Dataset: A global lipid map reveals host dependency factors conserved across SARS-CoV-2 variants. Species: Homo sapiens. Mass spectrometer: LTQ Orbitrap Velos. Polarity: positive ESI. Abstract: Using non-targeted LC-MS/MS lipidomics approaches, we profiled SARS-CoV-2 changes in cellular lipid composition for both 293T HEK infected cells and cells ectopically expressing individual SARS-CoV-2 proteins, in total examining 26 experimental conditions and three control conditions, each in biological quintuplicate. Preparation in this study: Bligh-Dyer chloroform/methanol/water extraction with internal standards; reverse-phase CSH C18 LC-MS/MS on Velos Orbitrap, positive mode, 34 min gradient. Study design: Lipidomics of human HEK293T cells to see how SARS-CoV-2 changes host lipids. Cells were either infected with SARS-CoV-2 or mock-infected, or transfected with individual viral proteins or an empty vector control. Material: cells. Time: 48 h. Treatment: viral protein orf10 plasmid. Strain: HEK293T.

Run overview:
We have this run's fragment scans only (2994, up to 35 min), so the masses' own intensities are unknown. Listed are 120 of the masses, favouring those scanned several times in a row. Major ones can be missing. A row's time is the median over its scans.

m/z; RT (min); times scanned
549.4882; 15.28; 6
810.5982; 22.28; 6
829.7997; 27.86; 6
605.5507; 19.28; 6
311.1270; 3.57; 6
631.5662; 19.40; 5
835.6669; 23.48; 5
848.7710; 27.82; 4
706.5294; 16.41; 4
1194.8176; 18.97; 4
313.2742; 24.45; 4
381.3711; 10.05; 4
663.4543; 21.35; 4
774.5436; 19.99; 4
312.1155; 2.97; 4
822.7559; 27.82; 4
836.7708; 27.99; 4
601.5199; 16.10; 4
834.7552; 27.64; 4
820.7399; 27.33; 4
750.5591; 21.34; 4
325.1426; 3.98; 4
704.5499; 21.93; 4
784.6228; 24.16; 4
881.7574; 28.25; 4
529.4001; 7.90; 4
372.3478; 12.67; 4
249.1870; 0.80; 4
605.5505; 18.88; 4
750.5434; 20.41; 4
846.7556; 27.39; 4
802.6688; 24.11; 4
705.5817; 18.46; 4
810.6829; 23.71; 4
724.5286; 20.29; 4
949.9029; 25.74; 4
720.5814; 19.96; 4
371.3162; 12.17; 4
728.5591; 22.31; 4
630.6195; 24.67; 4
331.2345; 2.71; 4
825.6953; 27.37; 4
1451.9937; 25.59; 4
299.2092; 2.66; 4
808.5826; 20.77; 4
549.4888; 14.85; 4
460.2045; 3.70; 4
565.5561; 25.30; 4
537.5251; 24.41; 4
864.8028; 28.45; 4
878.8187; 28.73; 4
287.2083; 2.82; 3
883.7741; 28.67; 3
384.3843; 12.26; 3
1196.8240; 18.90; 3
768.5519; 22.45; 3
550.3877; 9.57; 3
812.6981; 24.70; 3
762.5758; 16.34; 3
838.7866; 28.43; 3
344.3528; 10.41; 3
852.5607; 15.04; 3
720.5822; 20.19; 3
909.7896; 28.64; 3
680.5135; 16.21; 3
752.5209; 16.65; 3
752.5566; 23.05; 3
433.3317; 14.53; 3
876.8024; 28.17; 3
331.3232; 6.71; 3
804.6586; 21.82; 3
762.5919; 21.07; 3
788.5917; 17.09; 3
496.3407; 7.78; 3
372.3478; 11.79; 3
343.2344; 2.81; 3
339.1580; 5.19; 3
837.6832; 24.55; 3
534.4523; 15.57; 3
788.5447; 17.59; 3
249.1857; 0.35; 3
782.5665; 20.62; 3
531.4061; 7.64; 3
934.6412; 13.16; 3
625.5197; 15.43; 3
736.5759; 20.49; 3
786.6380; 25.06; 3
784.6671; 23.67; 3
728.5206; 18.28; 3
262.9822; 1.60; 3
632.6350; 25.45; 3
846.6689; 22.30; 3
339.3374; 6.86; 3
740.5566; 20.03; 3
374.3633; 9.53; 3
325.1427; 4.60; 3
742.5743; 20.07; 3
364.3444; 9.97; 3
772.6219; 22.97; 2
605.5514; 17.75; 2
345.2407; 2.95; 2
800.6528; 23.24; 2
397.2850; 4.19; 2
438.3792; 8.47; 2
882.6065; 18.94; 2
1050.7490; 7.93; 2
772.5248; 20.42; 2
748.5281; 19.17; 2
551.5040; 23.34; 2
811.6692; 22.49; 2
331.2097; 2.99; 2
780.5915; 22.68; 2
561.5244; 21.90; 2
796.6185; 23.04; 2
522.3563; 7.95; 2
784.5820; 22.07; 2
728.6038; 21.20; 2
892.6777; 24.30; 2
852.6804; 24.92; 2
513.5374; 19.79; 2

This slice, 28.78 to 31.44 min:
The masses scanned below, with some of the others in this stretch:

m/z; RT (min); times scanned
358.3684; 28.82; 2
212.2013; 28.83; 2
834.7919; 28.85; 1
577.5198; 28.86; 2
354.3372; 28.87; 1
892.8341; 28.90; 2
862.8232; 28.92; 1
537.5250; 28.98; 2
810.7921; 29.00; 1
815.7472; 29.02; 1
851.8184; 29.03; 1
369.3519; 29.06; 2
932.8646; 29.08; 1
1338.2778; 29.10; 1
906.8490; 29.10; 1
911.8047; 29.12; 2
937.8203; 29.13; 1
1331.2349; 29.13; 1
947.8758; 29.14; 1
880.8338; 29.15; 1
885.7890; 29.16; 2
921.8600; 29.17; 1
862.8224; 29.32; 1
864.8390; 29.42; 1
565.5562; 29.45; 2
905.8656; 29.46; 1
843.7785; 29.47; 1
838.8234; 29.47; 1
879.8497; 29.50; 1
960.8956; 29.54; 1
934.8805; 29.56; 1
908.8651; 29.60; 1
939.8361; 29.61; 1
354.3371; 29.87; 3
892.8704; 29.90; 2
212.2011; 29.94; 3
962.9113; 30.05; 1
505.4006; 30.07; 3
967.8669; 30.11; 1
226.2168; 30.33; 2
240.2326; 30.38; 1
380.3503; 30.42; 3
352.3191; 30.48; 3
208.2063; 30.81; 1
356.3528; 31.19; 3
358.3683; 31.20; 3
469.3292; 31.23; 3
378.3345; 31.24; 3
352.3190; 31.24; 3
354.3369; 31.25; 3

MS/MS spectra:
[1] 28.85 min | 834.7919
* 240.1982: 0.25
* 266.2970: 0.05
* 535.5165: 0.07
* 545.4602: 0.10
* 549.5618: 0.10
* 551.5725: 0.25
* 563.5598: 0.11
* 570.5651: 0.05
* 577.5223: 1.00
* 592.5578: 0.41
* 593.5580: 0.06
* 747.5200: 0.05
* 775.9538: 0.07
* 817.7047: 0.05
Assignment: The ion is C53H104NO5+.

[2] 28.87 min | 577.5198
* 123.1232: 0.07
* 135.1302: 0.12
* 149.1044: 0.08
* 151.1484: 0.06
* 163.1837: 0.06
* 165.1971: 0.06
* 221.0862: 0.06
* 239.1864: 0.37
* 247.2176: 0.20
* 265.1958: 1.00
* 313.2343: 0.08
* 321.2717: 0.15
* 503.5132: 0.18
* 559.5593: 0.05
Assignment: Ion formula probably C37H69O4+. This scan alone may not settle the call.

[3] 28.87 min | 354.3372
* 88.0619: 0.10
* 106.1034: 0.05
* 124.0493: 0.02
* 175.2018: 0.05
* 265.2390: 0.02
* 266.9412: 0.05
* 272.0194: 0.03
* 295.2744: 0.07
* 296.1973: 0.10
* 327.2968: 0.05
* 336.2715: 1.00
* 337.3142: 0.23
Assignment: Ion formula probably C22H44NO2+. Much of the strong signal is not assigned to this ion.

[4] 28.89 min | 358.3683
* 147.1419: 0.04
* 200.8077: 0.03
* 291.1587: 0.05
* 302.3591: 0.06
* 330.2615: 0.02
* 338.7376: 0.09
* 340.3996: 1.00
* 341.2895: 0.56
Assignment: Ion formula probably C22H48NO2+.

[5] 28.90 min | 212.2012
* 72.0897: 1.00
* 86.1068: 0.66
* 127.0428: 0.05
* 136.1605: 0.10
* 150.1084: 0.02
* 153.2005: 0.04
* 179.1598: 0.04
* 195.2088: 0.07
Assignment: Ion formula probably C13H26NO+. This scan alone may not settle the call. Much of the strong signal is not assigned to this ion.

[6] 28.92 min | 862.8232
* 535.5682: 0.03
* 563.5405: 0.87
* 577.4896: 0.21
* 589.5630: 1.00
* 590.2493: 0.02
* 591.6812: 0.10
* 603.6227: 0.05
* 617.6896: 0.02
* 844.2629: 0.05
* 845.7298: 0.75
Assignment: Ion formula probably C55H108NO5+.

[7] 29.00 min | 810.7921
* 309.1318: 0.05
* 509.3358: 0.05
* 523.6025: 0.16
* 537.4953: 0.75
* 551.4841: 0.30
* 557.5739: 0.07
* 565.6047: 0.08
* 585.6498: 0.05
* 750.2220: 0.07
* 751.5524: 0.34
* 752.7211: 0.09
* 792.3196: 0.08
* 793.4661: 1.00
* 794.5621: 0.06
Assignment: Ion formula probably C51H104NO5+. Much of the strong signal is not assigned to this ion.

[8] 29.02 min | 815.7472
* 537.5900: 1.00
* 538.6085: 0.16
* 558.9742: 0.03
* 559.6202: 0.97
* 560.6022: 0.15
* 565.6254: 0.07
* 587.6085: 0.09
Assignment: Ion formula probably C51H100NaO5+. This ion alone may not settle the call.

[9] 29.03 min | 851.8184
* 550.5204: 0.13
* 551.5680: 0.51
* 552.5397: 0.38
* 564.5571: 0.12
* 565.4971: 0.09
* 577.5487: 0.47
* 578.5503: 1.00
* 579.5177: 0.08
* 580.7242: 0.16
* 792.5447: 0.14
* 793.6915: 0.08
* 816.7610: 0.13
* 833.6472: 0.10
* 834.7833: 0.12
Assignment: Ion formula probably C53H107N2O5+.

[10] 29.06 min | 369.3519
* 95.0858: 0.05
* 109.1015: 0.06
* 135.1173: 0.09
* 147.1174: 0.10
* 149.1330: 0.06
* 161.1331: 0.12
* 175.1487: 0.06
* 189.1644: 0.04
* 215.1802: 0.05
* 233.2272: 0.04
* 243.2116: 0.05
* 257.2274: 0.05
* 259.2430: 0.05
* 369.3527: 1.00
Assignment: The ion is C27H45+. Estimated probability 1.00.
Peak formulas, by exact mass: m/z 95.0858 C7H11+; m/z 109.1015 C8H13+; m/z 135.1173 C10H15+; m/z 147.1174 C11H15+; m/z 149.1330 C11H17+; m/z 161.1331 C12H17+; m/z 175.1487 C13H19+; m/z 189.1644 C14H21+; m/z 215.1802 C16H23+; m/z 233.2272 C17H29+; m/z 243.2116 C18H27+; m/z 257.2274 C19H29+; m/z 259.2430 C19H31+; m/z 369.3527 C27H45+ (precursor)

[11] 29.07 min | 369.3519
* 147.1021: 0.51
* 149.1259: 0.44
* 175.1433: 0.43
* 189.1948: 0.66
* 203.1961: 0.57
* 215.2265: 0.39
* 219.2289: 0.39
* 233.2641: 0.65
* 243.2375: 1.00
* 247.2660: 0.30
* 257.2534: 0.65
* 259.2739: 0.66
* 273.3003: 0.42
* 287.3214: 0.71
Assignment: The ion is C27H45+. This scan alone may not settle the call. Much of the strong signal is not assigned to this ion.

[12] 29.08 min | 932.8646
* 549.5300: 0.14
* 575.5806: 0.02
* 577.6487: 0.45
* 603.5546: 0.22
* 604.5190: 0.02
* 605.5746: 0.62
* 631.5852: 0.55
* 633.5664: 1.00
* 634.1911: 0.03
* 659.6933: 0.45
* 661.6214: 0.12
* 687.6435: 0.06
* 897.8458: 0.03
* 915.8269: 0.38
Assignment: The ion is C59H114NO6+.

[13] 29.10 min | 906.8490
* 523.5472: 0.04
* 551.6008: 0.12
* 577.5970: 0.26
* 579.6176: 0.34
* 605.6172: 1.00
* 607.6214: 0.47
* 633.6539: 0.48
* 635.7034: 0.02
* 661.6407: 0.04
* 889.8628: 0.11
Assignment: Ion formula probably C57H112NO6+. This scan alone may not settle the call.

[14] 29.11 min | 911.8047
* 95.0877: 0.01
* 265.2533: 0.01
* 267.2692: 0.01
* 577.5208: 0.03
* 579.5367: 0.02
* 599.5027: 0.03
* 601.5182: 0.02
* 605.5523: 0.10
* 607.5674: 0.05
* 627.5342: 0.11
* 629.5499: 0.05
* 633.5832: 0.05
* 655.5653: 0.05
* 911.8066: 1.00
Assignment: Ion C57H108NaO6+, likely [M+Na]+ of C57H108O6; structure open. Estimated probability 0.74.
Peak formulas, by exact mass: m/z 265.2533 C18H33O+; m/z 267.2692 C18H35O+; m/z 577.5208 C37H69O4+; m/z 579.5367 C37H71O4+; m/z 599.5027 C37H68NaO4+; m/z 605.5523 C39H73O4+; m/z 607.5674 C39H75O4+; m/z 627.5342 C39H72NaO4+; m/z 633.5832 C41H77O4+; m/z 655.5653 C41H76NaO4+; m/z 911.8066 C57H108NaO6+ (precursor)

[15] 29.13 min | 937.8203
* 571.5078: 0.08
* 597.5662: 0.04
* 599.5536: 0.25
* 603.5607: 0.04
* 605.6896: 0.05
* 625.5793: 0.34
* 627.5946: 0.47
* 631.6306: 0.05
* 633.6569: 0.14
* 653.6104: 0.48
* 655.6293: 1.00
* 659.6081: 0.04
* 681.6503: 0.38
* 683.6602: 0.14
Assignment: The ion is C59H110NaO6+. This scan alone may not settle the call.

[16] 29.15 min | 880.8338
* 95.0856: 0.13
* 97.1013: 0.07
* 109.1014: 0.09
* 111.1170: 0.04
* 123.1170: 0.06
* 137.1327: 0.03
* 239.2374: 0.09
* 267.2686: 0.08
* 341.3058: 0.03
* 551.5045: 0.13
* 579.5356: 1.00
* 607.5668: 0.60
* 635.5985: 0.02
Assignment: [M+NH4]+ of TG 52:0, C55H106O6 (rule-based lipid annotation). Only the total of carbons and double bonds is known.
Peak formulas, by exact mass: m/z 95.0856 C7H11+; m/z 97.1013 C7H13+; m/z 109.1014 C8H13+; m/z 123.1170 C9H15+; m/z 239.2374 C16H31O+; m/z 267.2686 C18H35O+; m/z 551.5045 C35H67O4+; m/z 579.5356 C37H71O4+; m/z 607.5668 C39H75O4+

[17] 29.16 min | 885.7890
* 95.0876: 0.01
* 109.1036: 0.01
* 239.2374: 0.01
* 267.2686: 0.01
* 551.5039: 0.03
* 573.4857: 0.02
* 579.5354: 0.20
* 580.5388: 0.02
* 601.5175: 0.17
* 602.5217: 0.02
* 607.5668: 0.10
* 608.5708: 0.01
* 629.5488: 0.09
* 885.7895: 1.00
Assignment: Appears at about the same time as scan 16, and the two masses fit one molecule, C55H106O6, as [M+NH4]+ there and [M+Na]+ here. So this ion is probably C55H106NaO6+.
Peak formulas, by exact mass: m/z 239.2374 C16H31O+; m/z 267.2686 C18H35O+; m/z 551.5039 C35H67O4+; m/z 573.4857 C35H66NaO4+; m/z 579.5354 C37H71O4+; m/z 601.5175 C37H70NaO4+; m/z 607.5668 C39H75O4+; m/z 629.5488 C39H74NaO4+; m/z 885.7895 C55H106NaO6+ (precursor)

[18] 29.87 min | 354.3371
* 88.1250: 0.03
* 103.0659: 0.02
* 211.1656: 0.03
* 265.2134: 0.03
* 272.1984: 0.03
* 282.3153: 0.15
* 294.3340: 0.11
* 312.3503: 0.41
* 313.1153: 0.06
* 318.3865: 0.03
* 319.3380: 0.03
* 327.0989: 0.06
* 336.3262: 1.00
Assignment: The ion is C22H44NO2+. Estimated probability 0.96.
Peak formulas, by exact mass: m/z 282.3153 C19H40N+; m/z 336.3262 C22H42NO+

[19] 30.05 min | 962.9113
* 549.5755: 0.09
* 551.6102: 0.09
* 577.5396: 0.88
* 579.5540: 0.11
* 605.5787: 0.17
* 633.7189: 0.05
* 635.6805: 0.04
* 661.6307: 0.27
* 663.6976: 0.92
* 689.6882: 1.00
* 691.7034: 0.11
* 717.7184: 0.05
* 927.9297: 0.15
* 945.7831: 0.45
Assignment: The ion is C61H120NO6+. This scan alone may not settle the call.

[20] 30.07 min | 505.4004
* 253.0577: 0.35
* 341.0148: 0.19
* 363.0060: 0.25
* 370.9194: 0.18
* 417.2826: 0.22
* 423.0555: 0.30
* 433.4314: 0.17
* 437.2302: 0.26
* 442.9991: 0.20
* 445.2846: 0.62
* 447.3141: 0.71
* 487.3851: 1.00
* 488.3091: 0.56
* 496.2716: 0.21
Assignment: Ion formula probably C30H53N2O4+. This scan alone may not settle the call. Much of the strong signal is not assigned to this ion.

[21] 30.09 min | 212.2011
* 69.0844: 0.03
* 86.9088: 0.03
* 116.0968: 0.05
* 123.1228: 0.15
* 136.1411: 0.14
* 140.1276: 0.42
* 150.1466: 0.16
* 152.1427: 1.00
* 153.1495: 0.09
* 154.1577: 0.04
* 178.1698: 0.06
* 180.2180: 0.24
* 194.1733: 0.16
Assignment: Ion C13H26NO+, likely [M+H]+ of C13H25NO; structure open. Much of the strong signal is not assigned to this ion.

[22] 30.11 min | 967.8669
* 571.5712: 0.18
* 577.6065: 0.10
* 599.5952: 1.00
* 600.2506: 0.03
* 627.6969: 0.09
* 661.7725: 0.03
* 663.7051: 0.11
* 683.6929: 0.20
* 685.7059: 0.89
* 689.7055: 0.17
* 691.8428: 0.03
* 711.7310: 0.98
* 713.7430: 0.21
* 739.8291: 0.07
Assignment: Ion formula probably C61H116NaO6+. This ion alone may not settle the call.

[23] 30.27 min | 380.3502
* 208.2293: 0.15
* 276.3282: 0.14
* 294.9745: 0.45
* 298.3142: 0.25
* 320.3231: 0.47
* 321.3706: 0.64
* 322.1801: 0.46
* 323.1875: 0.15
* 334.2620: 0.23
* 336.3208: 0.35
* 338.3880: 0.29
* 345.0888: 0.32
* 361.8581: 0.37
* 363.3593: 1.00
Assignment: Ion formula probably C22H47NNaO2+. This ion alone may not settle the call. Much of the strong signal is not assigned to this ion.

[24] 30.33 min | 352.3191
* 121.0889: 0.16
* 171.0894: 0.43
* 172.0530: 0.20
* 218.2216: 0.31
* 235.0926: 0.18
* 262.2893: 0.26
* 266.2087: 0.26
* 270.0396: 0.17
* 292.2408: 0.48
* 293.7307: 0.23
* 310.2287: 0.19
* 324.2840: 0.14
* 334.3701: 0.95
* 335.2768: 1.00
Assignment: Ion formula probably C20H43NNaO2+. This ion alone may not settle the call. Much of the strong signal is not assigned to this ion.

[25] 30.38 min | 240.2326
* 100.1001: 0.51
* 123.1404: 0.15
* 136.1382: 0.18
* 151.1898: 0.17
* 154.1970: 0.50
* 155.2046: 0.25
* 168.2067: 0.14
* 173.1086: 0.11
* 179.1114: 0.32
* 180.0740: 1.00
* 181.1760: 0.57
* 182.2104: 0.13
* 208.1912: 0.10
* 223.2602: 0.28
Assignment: Ion formula probably C15H30NO+. This scan alone may not settle the call. Much of the strong signal is not assigned to this ion.

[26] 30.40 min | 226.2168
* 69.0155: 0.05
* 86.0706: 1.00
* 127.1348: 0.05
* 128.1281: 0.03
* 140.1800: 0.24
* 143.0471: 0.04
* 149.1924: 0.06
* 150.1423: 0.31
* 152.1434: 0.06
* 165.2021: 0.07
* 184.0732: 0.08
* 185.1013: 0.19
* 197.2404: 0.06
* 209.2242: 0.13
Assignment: Ion formula probably C14H28NO+. This scan alone may not settle the call. Much of the strong signal is not assigned to this ion.

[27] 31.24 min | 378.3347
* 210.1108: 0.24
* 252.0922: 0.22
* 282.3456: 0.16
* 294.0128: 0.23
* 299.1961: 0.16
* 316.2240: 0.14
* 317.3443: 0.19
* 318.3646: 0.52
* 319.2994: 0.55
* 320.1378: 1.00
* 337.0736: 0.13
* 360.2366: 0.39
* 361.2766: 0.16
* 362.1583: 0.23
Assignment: Ion formula probably C22H45NNaO2+. This ion alone may not settle the call. Much of the strong signal is not assigned to this ion.

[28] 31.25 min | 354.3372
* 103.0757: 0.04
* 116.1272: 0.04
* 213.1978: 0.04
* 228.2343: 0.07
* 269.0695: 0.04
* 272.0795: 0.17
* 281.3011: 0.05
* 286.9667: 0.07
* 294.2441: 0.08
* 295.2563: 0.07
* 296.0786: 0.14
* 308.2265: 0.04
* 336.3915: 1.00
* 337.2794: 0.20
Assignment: Ion formula probably C22H44NO2+. Much of the strong signal is not assigned to this ion.

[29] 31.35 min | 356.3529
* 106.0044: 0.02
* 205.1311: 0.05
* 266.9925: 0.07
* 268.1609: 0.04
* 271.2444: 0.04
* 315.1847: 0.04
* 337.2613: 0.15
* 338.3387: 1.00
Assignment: Ion formula probably C22H46NO2+.

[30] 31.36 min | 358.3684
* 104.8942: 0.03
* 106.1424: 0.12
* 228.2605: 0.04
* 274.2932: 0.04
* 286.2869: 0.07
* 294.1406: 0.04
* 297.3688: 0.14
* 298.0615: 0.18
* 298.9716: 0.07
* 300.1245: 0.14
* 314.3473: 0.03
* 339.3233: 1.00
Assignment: Ion formula probably C22H48NO2+.

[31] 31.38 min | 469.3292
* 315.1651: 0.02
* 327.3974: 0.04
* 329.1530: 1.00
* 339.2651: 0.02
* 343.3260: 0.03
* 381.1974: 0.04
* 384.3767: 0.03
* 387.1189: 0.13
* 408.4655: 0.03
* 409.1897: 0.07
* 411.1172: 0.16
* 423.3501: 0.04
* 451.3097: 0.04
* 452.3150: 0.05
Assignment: Ion formula probably C28H46NaO4+. This scan alone may not settle the call. Much of the strong signal is not assigned to this ion.

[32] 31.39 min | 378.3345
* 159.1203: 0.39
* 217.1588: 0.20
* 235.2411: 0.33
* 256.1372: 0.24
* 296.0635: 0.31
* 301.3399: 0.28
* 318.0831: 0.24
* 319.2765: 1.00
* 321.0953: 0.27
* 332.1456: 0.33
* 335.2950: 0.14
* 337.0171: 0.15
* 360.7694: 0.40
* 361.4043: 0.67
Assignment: Ion formula probably C22H45NNaO2+. This ion alone may not settle the call. Much of the strong signal is not assigned to this ion.

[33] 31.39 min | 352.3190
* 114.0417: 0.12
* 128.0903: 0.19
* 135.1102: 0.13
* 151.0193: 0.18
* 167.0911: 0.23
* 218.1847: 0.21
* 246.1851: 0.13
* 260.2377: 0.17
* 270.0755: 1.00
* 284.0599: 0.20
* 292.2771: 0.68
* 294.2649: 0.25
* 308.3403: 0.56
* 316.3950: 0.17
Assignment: Ion formula probably C20H43NNaO2+. This ion alone may not settle the call. Much of the strong signal is not assigned to this ion.

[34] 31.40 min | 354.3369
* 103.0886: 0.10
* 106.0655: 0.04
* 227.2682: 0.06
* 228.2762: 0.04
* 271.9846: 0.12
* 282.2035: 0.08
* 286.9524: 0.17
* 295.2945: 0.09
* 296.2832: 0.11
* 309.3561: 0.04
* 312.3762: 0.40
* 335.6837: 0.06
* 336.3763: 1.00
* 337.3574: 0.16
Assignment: Ion formula probably C22H44NO2+. This scan alone may not settle the call. Much of the strong signal is not assigned to this ion.

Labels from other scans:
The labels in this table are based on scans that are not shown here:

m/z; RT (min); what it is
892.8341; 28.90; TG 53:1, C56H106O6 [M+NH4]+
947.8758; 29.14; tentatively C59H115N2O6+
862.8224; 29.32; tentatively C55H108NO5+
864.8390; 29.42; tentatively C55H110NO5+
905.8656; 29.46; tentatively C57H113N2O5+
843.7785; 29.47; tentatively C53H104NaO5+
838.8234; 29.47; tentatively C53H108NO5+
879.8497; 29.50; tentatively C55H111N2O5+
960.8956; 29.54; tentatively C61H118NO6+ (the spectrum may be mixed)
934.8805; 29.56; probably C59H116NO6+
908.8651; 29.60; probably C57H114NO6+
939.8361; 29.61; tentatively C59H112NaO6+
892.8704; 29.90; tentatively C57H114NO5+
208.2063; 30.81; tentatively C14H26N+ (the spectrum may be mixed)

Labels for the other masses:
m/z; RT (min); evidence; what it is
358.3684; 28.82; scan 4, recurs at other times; tentatively C22H48NO2+ (perhaps background, or a peak's tail)
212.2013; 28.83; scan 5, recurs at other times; tentatively C13H26NO+ (the spectrum may be mixed) (perhaps background, or a peak's tail)
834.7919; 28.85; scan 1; probably C53H104NO5+
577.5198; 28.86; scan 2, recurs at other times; tentatively C37H69O4+ (perhaps background, or a peak's tail)
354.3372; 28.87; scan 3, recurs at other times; tentatively C22H44NO2+ (the spectrum may be mixed) (perhaps background, or a peak's tail)
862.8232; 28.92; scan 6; tentatively C55H108NO5+
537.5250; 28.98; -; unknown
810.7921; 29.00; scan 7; tentatively C51H104NO5+ (the spectrum may be mixed)
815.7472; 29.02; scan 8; tentatively C51H100NaO5+
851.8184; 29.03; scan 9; tentatively C53H107N2O5+
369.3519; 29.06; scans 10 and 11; C27H45+
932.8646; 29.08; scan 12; probably C59H114NO6+
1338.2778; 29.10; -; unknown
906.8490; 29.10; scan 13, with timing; probably [M+NH4]+ of the molecule that gives 911.8047 (C57H108O6)
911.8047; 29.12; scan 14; probably C57H108O6 [M+Na]+
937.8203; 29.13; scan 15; probably C59H110NaO6+
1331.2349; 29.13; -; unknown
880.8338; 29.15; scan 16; TG 52:0, C55H106O6 [M+NH4]+
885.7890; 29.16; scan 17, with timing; probably [M+Na]+ of the molecule that gives 880.8338 (TG 52:0)
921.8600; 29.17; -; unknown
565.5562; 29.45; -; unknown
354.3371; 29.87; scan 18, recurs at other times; C22H44NO2+ (perhaps background, or a peak's tail)
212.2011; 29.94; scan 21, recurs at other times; probably C13H25NO [M+H]+ (the spectrum may be mixed) (perhaps background, or a peak's tail)
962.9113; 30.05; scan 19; probably C61H120NO6+
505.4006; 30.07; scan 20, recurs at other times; tentatively C30H53N2O4+ (the spectrum may be mixed) (perhaps background, or a peak's tail)
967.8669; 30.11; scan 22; tentatively C61H116NaO6+
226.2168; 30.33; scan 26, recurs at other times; tentatively C14H28NO+ (the spectrum may be mixed) (perhaps background, or a peak's tail)
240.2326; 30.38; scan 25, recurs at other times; tentatively C15H30NO+ (the spectrum may be mixed) (perhaps background, or a peak's tail)
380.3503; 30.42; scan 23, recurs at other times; tentatively C22H47NNaO2+ (the spectrum may be mixed) (perhaps background, or a peak's tail)
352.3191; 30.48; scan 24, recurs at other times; tentatively C20H43NNaO2+ (the spectrum may be mixed) (perhaps background, or a peak's tail)
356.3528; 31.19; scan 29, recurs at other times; tentatively C22H46NO2+ (perhaps background, or a peak's tail)
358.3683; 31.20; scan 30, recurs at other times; tentatively C22H48NO2+ (perhaps background, or a peak's tail)
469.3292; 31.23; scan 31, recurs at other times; tentatively C28H46NaO4+ (the spectrum may be mixed) (perhaps background, or a peak's tail)
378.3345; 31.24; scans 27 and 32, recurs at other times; tentatively C22H45NNaO2+ (the spectrum may be mixed) (perhaps background, or a peak's tail)
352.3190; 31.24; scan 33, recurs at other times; tentatively C20H43NNaO2+ (the spectrum may be mixed) (perhaps background, or a peak's tail)
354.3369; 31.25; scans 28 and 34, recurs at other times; tentatively C22H44NO2+ (the spectrum may be mixed) (perhaps background, or a peak's tail)

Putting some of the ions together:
- At 29.12 min, 2 masses probably come from one molecule, C57H108O6: 911.8047 [M+Na]+ and 906.8490 [M+NH4]+.
- At 29.15 min, 2 masses probably come from one molecule, TG 52:0 (C55H106O6): 880.8338 [M+NH4]+ and 885.7890 [M+Na]+.